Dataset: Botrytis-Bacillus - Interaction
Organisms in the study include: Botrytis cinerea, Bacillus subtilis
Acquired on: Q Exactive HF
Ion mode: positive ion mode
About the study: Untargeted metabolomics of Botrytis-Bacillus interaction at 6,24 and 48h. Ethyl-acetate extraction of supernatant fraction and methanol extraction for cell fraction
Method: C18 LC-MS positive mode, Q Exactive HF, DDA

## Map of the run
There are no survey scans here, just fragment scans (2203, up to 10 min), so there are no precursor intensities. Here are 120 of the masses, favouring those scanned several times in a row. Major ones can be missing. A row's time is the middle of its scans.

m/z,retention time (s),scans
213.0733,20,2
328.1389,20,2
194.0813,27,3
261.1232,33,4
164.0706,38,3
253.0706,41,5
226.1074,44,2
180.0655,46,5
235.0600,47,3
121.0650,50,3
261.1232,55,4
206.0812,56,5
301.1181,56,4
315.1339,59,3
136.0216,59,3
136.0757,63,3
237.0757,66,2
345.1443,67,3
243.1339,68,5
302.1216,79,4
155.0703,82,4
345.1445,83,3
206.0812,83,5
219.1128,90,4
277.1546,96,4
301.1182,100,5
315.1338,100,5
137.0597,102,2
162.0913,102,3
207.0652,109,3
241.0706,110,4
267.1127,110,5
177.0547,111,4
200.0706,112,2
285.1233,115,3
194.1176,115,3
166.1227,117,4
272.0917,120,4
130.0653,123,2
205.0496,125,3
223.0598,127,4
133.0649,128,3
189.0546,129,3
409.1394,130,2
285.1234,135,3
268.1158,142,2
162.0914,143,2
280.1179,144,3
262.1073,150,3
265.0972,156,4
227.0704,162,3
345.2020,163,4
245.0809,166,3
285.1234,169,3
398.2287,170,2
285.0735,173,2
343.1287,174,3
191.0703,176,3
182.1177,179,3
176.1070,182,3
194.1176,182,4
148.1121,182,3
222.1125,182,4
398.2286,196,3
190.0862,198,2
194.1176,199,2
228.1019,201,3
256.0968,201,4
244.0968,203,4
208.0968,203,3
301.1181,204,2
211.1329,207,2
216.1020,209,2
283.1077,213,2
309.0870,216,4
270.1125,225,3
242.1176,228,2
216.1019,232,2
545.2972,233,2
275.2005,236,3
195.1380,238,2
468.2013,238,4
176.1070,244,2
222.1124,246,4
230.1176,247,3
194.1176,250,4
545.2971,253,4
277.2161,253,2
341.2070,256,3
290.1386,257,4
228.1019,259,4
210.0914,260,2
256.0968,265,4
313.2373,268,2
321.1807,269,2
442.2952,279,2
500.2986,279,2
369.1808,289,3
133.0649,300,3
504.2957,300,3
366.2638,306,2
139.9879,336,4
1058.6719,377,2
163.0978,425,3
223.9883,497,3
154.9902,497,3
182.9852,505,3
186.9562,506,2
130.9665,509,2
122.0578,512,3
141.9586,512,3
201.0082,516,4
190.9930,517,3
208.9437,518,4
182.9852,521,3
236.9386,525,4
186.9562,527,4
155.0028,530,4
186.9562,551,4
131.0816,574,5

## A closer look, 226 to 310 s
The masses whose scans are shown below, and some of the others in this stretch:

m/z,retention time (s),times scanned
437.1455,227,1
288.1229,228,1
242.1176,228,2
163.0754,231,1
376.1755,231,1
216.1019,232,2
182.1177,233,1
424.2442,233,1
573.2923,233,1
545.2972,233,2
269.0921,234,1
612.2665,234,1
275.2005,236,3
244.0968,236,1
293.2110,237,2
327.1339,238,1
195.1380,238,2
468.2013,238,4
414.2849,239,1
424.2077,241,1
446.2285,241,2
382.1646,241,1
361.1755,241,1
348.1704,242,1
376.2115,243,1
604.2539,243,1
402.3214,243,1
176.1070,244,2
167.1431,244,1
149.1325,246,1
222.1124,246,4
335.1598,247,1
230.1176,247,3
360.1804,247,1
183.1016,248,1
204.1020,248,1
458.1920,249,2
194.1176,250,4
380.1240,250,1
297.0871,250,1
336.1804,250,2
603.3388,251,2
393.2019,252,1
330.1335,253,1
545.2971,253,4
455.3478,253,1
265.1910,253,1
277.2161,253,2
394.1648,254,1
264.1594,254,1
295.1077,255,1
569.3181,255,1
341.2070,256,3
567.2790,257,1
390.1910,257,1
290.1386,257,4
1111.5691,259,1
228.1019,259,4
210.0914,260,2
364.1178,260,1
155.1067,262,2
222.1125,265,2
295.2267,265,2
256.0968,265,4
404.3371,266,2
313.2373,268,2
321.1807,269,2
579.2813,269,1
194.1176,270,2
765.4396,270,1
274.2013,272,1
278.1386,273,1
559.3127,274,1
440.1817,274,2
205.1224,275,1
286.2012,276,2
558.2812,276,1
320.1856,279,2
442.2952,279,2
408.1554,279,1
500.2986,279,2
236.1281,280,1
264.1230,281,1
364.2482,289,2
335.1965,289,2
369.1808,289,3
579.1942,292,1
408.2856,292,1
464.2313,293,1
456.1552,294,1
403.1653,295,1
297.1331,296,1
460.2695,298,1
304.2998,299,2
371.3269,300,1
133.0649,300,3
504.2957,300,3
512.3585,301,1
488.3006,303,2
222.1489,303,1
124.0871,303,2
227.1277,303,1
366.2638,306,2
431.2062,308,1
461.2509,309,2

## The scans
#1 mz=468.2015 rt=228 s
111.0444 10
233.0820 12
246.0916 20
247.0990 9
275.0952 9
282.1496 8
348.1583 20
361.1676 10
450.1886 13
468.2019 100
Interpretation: Tentative composition C26H30NO7+.

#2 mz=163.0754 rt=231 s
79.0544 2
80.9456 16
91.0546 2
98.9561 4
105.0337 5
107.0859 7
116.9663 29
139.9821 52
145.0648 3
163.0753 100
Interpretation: Composition C10H11O2+; not identified further. Another ion of the same compound would help confirm this.

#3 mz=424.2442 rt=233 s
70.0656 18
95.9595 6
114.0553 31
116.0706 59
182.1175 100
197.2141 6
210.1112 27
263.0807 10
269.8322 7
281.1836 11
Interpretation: Peaks explained: 182.1175 C10H16NO2+, 116.0706 C5H10NO2+, 114.0553 C5H8NO2+. Ion C21H34N3O6+, likely [M+H]+ of C21H33N3O6; structure open. Class: Carboxylic acids and derivatives.

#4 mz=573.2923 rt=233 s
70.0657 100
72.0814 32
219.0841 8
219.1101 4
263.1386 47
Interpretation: Tentative composition C29H41N4O8+. Another ion of the same compound would help confirm this.

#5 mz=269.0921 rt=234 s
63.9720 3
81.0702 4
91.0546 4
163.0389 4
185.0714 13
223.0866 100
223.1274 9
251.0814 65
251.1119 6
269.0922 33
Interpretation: Tentatively 4-oxo-4-(9H-pyrido[3,4-b]indol-1-yl)butanoic acid, O=C(O)CCC(=O)c1nccc2c1[nH]c1ccccc12 (C15H12N2O3, [M+H]+).
Candidates for C15H12N2O3 [M+H]+, with the chance of each: 4-oxo-4-(9H-pyrido[3,4-b]indol-1-yl)butanoic acid, O=C(O)CCC(=O)c1nccc2c1[nH]c1ccccc12 (53%) | other (47%)

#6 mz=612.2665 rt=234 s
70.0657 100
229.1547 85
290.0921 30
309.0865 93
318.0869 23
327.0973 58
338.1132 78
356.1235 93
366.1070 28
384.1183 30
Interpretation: Assigned product ions: 229.1547 C11H21N2O3+, 70.0657 C4H8N+. Ion C30H38N5O9+, likely [M+H]+ of C30H37N5O9; structure open.

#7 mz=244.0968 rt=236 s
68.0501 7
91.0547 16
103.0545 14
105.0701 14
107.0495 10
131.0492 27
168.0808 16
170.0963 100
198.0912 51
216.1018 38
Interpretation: Fragments: 216.1018 C13H14NO2+, 198.0912 C13H12NO+, 170.0963 C12H12N+, 131.0492 C9H7O+. Likely 2-(2-formylpyrrol-1-yl)-3-phenylpropanoic acid, O=Cc1cccn1C(Cc1ccccc1)C(=O)O (C14H13NO3, [M+H]+).
Candidates for C14H13NO3 [M+H]+, with the chance of each: 2-(2-formylpyrrol-1-yl)-3-phenylpropanoic acid, O=Cc1cccn1C(Cc1ccccc1)C(=O)O (71%) | O=C(O)C1=CCC2C(Cc3ccccc3)C(=O)N12 (4%) | other (25%)

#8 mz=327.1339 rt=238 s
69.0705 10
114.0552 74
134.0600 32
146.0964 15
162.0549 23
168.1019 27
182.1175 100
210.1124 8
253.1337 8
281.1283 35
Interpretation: Peaks explained: 281.1283 C17H17N2O2+, 168.1019 C9H14NO2+, 162.0549 C9H8NO2+, 146.0964 C10H12N+, 134.0600 C8H8NO+, 114.0552 C5H8NO2+. Ion C18H19N2O4+, likely [M+H]+ of C18H18N2O4; structure open.

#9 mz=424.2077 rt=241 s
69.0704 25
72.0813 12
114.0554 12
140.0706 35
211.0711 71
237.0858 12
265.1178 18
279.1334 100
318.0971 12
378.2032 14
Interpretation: Assigned product ions: 378.2032 C19H28N3O5+, 211.0711 C9H11N2O4+, 140.0706 C7H10NO2+, 114.0554 C5H8NO2+, 72.0813 C4H10N+, 69.0704 C5H9+. Ion C20H30N3O7+, likely [M+H]+ of C20H29N3O7; structure open.

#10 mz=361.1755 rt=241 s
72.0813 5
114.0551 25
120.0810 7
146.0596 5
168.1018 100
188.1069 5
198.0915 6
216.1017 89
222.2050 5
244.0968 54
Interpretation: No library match. No confident formula. By mass alone: 120.0810 C8H10N+, 114.0551 C5H8NO2+.

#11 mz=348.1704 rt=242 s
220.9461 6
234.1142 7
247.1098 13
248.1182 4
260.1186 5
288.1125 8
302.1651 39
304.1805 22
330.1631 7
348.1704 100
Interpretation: Fragments: 304.1805 C20H22N3+, 302.1651 C20H20N3+, 260.1186 C17H14N3+. Ion C21H22N3O2+, likely [M+H]+ of C21H21N3O2; structure open.
Candidates for C21H21N3O2 [M+H]+, with the chance of each: CC(C)C(Nc1cnc(-c2ccccc2)c(-c2ccccc2)n1)C(=O)O (in silico) (16%) | other (84%)

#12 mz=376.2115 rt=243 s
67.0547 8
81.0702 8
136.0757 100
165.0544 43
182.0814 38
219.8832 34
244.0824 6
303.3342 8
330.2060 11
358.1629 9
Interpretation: Assigned ions: 182.0814 C9H12NO3+, 165.0544 C9H9O3+, 136.0757 C8H10NO+, 81.0702 C6H9+, 67.0547 C5H7+. Ion C21H30NO5+, likely [M+H]+ of C21H29NO5; structure open.

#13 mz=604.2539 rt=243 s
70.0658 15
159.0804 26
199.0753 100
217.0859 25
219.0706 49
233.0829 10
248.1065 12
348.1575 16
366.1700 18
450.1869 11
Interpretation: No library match. No confident formula. By mass alone: 159.0804 C11H11O+.

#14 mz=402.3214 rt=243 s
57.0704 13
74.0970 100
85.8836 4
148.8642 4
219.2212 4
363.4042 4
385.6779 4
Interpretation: Assigned ions: 74.0970 C4H12N+, 57.0704 C4H9+. Tentative composition C22H44NO5+.

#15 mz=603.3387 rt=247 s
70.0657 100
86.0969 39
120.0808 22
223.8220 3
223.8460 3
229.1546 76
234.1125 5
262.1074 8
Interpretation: Assigned product ions: 229.1546 C11H21N2O3+, 86.0969 C5H12N+, 70.0657 C4H8N+. Composition C31H47N4O8+; not identified further.

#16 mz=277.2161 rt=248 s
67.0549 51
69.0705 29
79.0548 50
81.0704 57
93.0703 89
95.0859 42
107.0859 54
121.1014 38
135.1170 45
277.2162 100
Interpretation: Composition C18H29O2+; not identified further.

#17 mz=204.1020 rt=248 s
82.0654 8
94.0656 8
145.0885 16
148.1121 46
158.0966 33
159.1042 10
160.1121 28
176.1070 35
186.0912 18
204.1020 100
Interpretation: Peaks explained: 176.1070 C11H14NO+, 160.1121 C11H14N+, 158.0966 C11H12N+, 148.1121 C10H14N+. Composition C12H14NO2+; not identified further. Possibly formed in the source.

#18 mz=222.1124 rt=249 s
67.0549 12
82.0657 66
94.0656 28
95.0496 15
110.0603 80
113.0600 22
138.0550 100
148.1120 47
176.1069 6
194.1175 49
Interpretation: Peaks explained: 194.1175 C11H16NO2+, 138.0550 C7H8NO2+, 110.0603 C6H8NO+, 82.0657 C5H8N+. Ion C12H16NO3+, likely [M+H]+ of C12H15NO3; structure open.
Candidates for C12H15NO3 [M+H]+, with the chance of each: CCC(C)C1C(=O)OCc2ccc(C=O)n21 (24%) | Cc1ccc(C=O)n1C1C(=O)OC(C)C1C (in silico) (3%) | other (73%)

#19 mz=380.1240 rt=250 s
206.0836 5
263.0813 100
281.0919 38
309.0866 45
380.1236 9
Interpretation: Assigned ions: 281.0919 C16H13N2O3+, 263.0813 C16H11N2O2+. Ion C20H18N3O5+, likely [M+H]+ of C20H17N3O5; structure open.
Candidates for C20H17N3O5 [M+H]+, with the chance of each: CC(NC(=O)c1cc2c([nH]c3ccccc32)c(-c2ccc(CO)o2)n1)C(=O)O (in silico) (20%) | other (80%)

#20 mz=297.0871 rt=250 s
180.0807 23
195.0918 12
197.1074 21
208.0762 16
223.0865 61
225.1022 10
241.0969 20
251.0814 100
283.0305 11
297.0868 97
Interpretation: Assigned ions: 251.0814 C15H11N2O2+, 241.0969 C14H13N2O2+, 223.0865 C14H11N2O+, 208.0762 C14H10NO+, 197.1074 C13H13N2+, 180.0807 C13H10N+. Composition C16H13N2O4+; not identified further.

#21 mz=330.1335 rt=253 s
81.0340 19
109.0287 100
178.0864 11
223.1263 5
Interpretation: Assigned ions: 109.0287 C6H5O2+, 81.0340 C5H5O+. Ion C18H20NO5+, likely [M+H]+ of C18H19NO5; structure open.

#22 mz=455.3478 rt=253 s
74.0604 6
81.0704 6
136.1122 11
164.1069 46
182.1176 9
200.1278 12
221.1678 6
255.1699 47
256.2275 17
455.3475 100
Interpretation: Composition C25H47N2O5+; not identified further.

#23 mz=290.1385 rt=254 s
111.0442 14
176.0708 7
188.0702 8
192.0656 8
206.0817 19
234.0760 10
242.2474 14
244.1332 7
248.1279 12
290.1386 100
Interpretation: Fragment formulas: 248.1279 C14H18NO3+, 206.0817 C11H12NO3+, 111.0442 C6H7O2+. Composition C16H20NO4+; not identified further.

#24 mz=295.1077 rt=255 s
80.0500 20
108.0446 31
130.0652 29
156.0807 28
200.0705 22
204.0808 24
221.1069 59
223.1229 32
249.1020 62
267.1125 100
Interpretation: Ion C17H15N2O3+, likely [M+H]+ of C17H14N2O3; structure open.
Candidates for C17H14N2O3 [M+H]+, with the chance of each: O=Cc1ccc2n1C(Cc1c[nH]c3ccccc13)C(=O)OC2 (10%) | O=Cc1ccc2n1C(C(=O)O)Cc1c([nH]c3ccccc13)C2 (in silico) (4%) | other (86%)

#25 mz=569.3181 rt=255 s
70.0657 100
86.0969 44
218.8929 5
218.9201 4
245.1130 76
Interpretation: Assigned ions: 245.1130 C10H17N2O5+, 86.0969 C5H12N+, 70.0657 C4H8N+. Composition C27H45N4O9+; not identified further.

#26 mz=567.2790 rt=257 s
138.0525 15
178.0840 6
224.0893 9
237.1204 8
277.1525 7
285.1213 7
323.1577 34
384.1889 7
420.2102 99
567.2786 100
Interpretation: Fragment formulas: 420.2102 C19H31N3NaO6+, 224.0893 C9H15NNaO4+, 138.0525 C5H9NNaO2+. Ion C28H40N4NaO7+, likely [M+Na]+ of C28H40N4O7; structure open.

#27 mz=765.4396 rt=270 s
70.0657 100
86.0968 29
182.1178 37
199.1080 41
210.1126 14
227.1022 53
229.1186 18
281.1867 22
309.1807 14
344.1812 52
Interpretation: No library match. No confident formula. By mass alone: 86.0968 C5H12N+, 70.0657 C4H8N+.

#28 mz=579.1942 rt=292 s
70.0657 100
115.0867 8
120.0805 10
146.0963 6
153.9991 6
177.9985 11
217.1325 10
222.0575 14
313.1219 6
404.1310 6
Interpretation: Fragments: 404.1310 C16H26N3O5S2+, 313.1219 C14H21N2O4S+, 146.0963 C10H12N+, 120.0805 C8H10N+, 115.0867 C5H11N2O+, 70.0657 C4H8N+. Ion C26H35N4O7S2+, likely [M+H]+ of C26H34N4O7S2; structure open.

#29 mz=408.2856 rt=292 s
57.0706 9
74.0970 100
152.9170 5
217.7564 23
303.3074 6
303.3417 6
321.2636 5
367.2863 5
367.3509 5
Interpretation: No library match. Ranked ion formulas (unconfirmed): C22H38N3O4+ 0.19. By mass alone: 74.0970 C4H12N+.

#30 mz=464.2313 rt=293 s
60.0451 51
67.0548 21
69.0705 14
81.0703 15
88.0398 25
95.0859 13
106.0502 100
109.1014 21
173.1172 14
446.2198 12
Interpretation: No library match. No confident formula. By mass alone: 109.1014 C8H13+, 106.0502 C3H8NO3+, 88.0398 C3H6NO2+, 81.0703 C6H9+, 67.0548 C5H7+.

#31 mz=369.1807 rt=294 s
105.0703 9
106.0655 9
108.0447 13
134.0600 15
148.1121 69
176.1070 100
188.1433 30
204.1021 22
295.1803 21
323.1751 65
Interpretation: Assigned product ions: 176.1070 C11H14NO+, 148.1121 C10H14N+. Ion C21H25N2O4+, likely [M+H]+ of C21H24N2O4; structure open. Class: Carboxylic acids and derivatives.

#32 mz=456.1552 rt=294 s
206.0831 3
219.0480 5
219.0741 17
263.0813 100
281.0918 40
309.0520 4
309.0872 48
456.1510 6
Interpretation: Fragment formulas: 309.0872 C17H13N2O4+, 281.0918 C16H13N2O3+, 263.0813 C16H11N2O2+. Ion C26H22N3O5+, likely [M+H]+ of C26H21N3O5; structure open.
Candidates for C26H21N3O5 [M+H]+, with the chance of each: O=C(NC(Cc1ccccc1)C(=O)O)c1cc2c([nH]c3ccccc32)c(-c2ccc(CO)o2)n1 (in silico) (21%) | other (79%)

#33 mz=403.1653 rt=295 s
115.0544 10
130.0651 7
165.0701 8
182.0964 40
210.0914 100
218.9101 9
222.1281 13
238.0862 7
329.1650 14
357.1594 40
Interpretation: Assigned ions: 329.1650 C22H21N2O+, 222.1281 C16H16N+, 210.0914 C14H12NO+, 182.0964 C13H12N+. Ion C24H23N2O4+, likely [M+H]+ of C24H22N2O4; structure open.

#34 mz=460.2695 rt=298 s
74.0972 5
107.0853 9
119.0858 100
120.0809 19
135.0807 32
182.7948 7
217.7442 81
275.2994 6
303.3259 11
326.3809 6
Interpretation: Assigned product ions: 135.0807 C9H11O+, 120.0809 C8H10N+, 119.0858 C9H11+. Tentative composition C26H38NO6+.

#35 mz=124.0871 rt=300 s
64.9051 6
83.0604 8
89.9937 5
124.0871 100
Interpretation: Composition C6H10N3+; not identified further. This scan alone may not settle the call.

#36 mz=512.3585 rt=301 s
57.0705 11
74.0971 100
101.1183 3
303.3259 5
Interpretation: Tentative composition C28H50NO7+. This scan alone may not settle the call.

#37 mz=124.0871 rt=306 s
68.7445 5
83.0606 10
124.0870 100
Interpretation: Composition C6H10N3+; not identified further. This scan alone may not settle the call.

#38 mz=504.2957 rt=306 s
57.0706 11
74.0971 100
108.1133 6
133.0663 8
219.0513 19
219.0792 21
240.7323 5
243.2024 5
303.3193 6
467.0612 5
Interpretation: Tentative composition C28H42NO7+. This scan alone may not settle the call.

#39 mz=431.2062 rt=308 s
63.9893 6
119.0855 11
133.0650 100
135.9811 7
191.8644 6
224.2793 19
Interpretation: Peaks explained: 133.0650 C9H9O+, 119.0855 C9H11+. Tentative composition C24H31O7+.

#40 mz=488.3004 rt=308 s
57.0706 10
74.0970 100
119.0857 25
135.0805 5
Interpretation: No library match. Ranked ion formulas (unconfirmed): C28H42NO6+ 0.75. Assuming C28H42NO6+: peaks explained: 135.0805 C9H11O+, 119.0857 C9H11+, 74.0970 C4H12N+, 57.0706 C4H9+.

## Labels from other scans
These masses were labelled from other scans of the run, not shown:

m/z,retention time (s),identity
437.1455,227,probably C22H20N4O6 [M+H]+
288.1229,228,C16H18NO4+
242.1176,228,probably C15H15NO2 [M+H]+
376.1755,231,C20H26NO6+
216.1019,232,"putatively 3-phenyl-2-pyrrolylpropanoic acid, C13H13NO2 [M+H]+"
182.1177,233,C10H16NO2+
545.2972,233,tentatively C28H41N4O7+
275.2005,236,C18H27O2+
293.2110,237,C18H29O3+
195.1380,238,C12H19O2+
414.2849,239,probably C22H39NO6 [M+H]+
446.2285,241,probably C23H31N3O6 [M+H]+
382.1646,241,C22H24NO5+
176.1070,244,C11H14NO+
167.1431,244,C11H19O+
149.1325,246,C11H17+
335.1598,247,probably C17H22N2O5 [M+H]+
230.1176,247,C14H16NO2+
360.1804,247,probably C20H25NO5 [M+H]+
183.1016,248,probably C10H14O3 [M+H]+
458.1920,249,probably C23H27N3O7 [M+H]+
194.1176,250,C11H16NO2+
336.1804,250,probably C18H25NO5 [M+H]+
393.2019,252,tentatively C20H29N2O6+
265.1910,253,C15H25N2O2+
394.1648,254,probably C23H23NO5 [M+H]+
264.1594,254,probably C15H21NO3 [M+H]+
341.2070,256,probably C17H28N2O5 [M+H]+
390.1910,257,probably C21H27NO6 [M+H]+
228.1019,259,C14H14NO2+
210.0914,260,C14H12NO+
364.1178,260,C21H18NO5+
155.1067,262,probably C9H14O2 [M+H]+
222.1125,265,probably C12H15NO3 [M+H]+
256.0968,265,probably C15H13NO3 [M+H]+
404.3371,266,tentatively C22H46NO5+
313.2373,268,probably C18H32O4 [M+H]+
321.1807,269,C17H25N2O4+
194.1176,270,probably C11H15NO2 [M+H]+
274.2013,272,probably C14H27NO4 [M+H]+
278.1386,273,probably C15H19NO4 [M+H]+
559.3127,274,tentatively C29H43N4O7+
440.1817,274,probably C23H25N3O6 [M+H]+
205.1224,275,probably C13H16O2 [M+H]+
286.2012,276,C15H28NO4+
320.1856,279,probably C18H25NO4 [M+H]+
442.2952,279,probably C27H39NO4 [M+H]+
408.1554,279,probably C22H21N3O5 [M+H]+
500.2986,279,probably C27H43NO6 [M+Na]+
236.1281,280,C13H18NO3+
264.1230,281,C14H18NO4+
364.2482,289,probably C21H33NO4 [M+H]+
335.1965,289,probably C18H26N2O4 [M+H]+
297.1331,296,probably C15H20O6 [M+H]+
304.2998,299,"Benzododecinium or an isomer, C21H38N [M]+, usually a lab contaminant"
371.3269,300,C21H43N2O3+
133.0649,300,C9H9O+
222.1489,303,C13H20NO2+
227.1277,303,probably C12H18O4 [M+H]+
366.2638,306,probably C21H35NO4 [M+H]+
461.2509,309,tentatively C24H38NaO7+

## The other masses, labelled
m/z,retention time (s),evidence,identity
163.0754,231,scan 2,probably C10H11O2+
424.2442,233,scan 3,probably C21H33N3O6 [M+H]+
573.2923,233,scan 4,tentatively C29H41N4O8+
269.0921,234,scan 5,"tentatively 4-oxo-4-(9H-pyrido[3,4-b]indol-1-yl)butanoic acid, C15H12N2O3 [M+H]+"
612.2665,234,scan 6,probably C30H37N5O9 [M+H]+
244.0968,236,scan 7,"likely 2-(2-formylpyrrol-1-yl)-3-phenylpropanoic acid, C14H13NO3 [M+H]+"
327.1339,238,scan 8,probably C18H18N2O4 [M+H]+
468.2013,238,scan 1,tentatively C26H30NO7+
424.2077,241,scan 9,probably C20H29N3O7 [M+H]+
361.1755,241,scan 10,unlabelled
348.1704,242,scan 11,probably C21H21N3O2 [M+H]+
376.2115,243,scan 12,probably C21H29NO5 [M+H]+
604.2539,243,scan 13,unlabelled
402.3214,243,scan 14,tentatively C22H44NO5+
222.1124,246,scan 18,probably C12H15NO3 [M+H]+
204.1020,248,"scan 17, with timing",probably [M+H-H2O]+ of the molecule that gives 222.1124 (C12H15NO3)
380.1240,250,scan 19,probably C20H17N3O5 [M+H]+
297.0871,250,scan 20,C16H13N2O4+
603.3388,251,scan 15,C31H47N4O8+
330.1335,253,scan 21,probably C18H19NO5 [M+H]+
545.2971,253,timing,probably [M+H]+ of the molecule that gives 567.2790 (C28H40N4O7)
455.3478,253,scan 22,C25H47N2O5+
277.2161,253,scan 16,C18H29O2+
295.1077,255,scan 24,probably C17H14N2O3 [M+H]+
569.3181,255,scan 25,C27H45N4O9+
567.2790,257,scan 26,probably C28H40N4O7 [M+Na]+
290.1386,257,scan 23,C16H20NO4+
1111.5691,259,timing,probably [2M+Na]+ of the molecule that gives 567.2790 (C28H40N4O7)
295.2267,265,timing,probably [M+H-H2O]+ of the molecule that gives 313.2373 (C18H32O4)
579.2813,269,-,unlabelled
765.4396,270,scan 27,unlabelled
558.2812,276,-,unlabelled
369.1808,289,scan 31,probably C21H24N2O4 [M+H]+
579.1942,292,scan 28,probably C26H34N4O7S2 [M+H]+
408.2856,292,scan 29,unlabelled
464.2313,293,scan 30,unlabelled
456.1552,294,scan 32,probably C26H21N3O5 [M+H]+
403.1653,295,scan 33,probably C24H22N2O4 [M+H]+
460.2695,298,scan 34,tentatively C26H38NO6+
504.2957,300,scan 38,tentatively C28H42NO7+
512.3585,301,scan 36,tentatively C28H50NO7+
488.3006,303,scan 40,unlabelled
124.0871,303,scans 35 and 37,probably C6H10N3+
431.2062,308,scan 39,tentatively C24H31O7+

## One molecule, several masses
- At 246 s, 2 masses probably come from one molecule, C12H15NO3: 222.1124 [M+H]+ and 204.1020 [M+H-H2O]+.
- At 257 s, 3 masses probably come from one molecule, C28H40N4O7: 567.2790 [M+Na]+, 545.2971 [M+H]+ and 1111.5691 [2M+Na]+.
- At 268 s, 2 masses probably come from one molecule, C18H32O4: 313.2373 [M+H]+ and 295.2267 [M+H-H2O]+.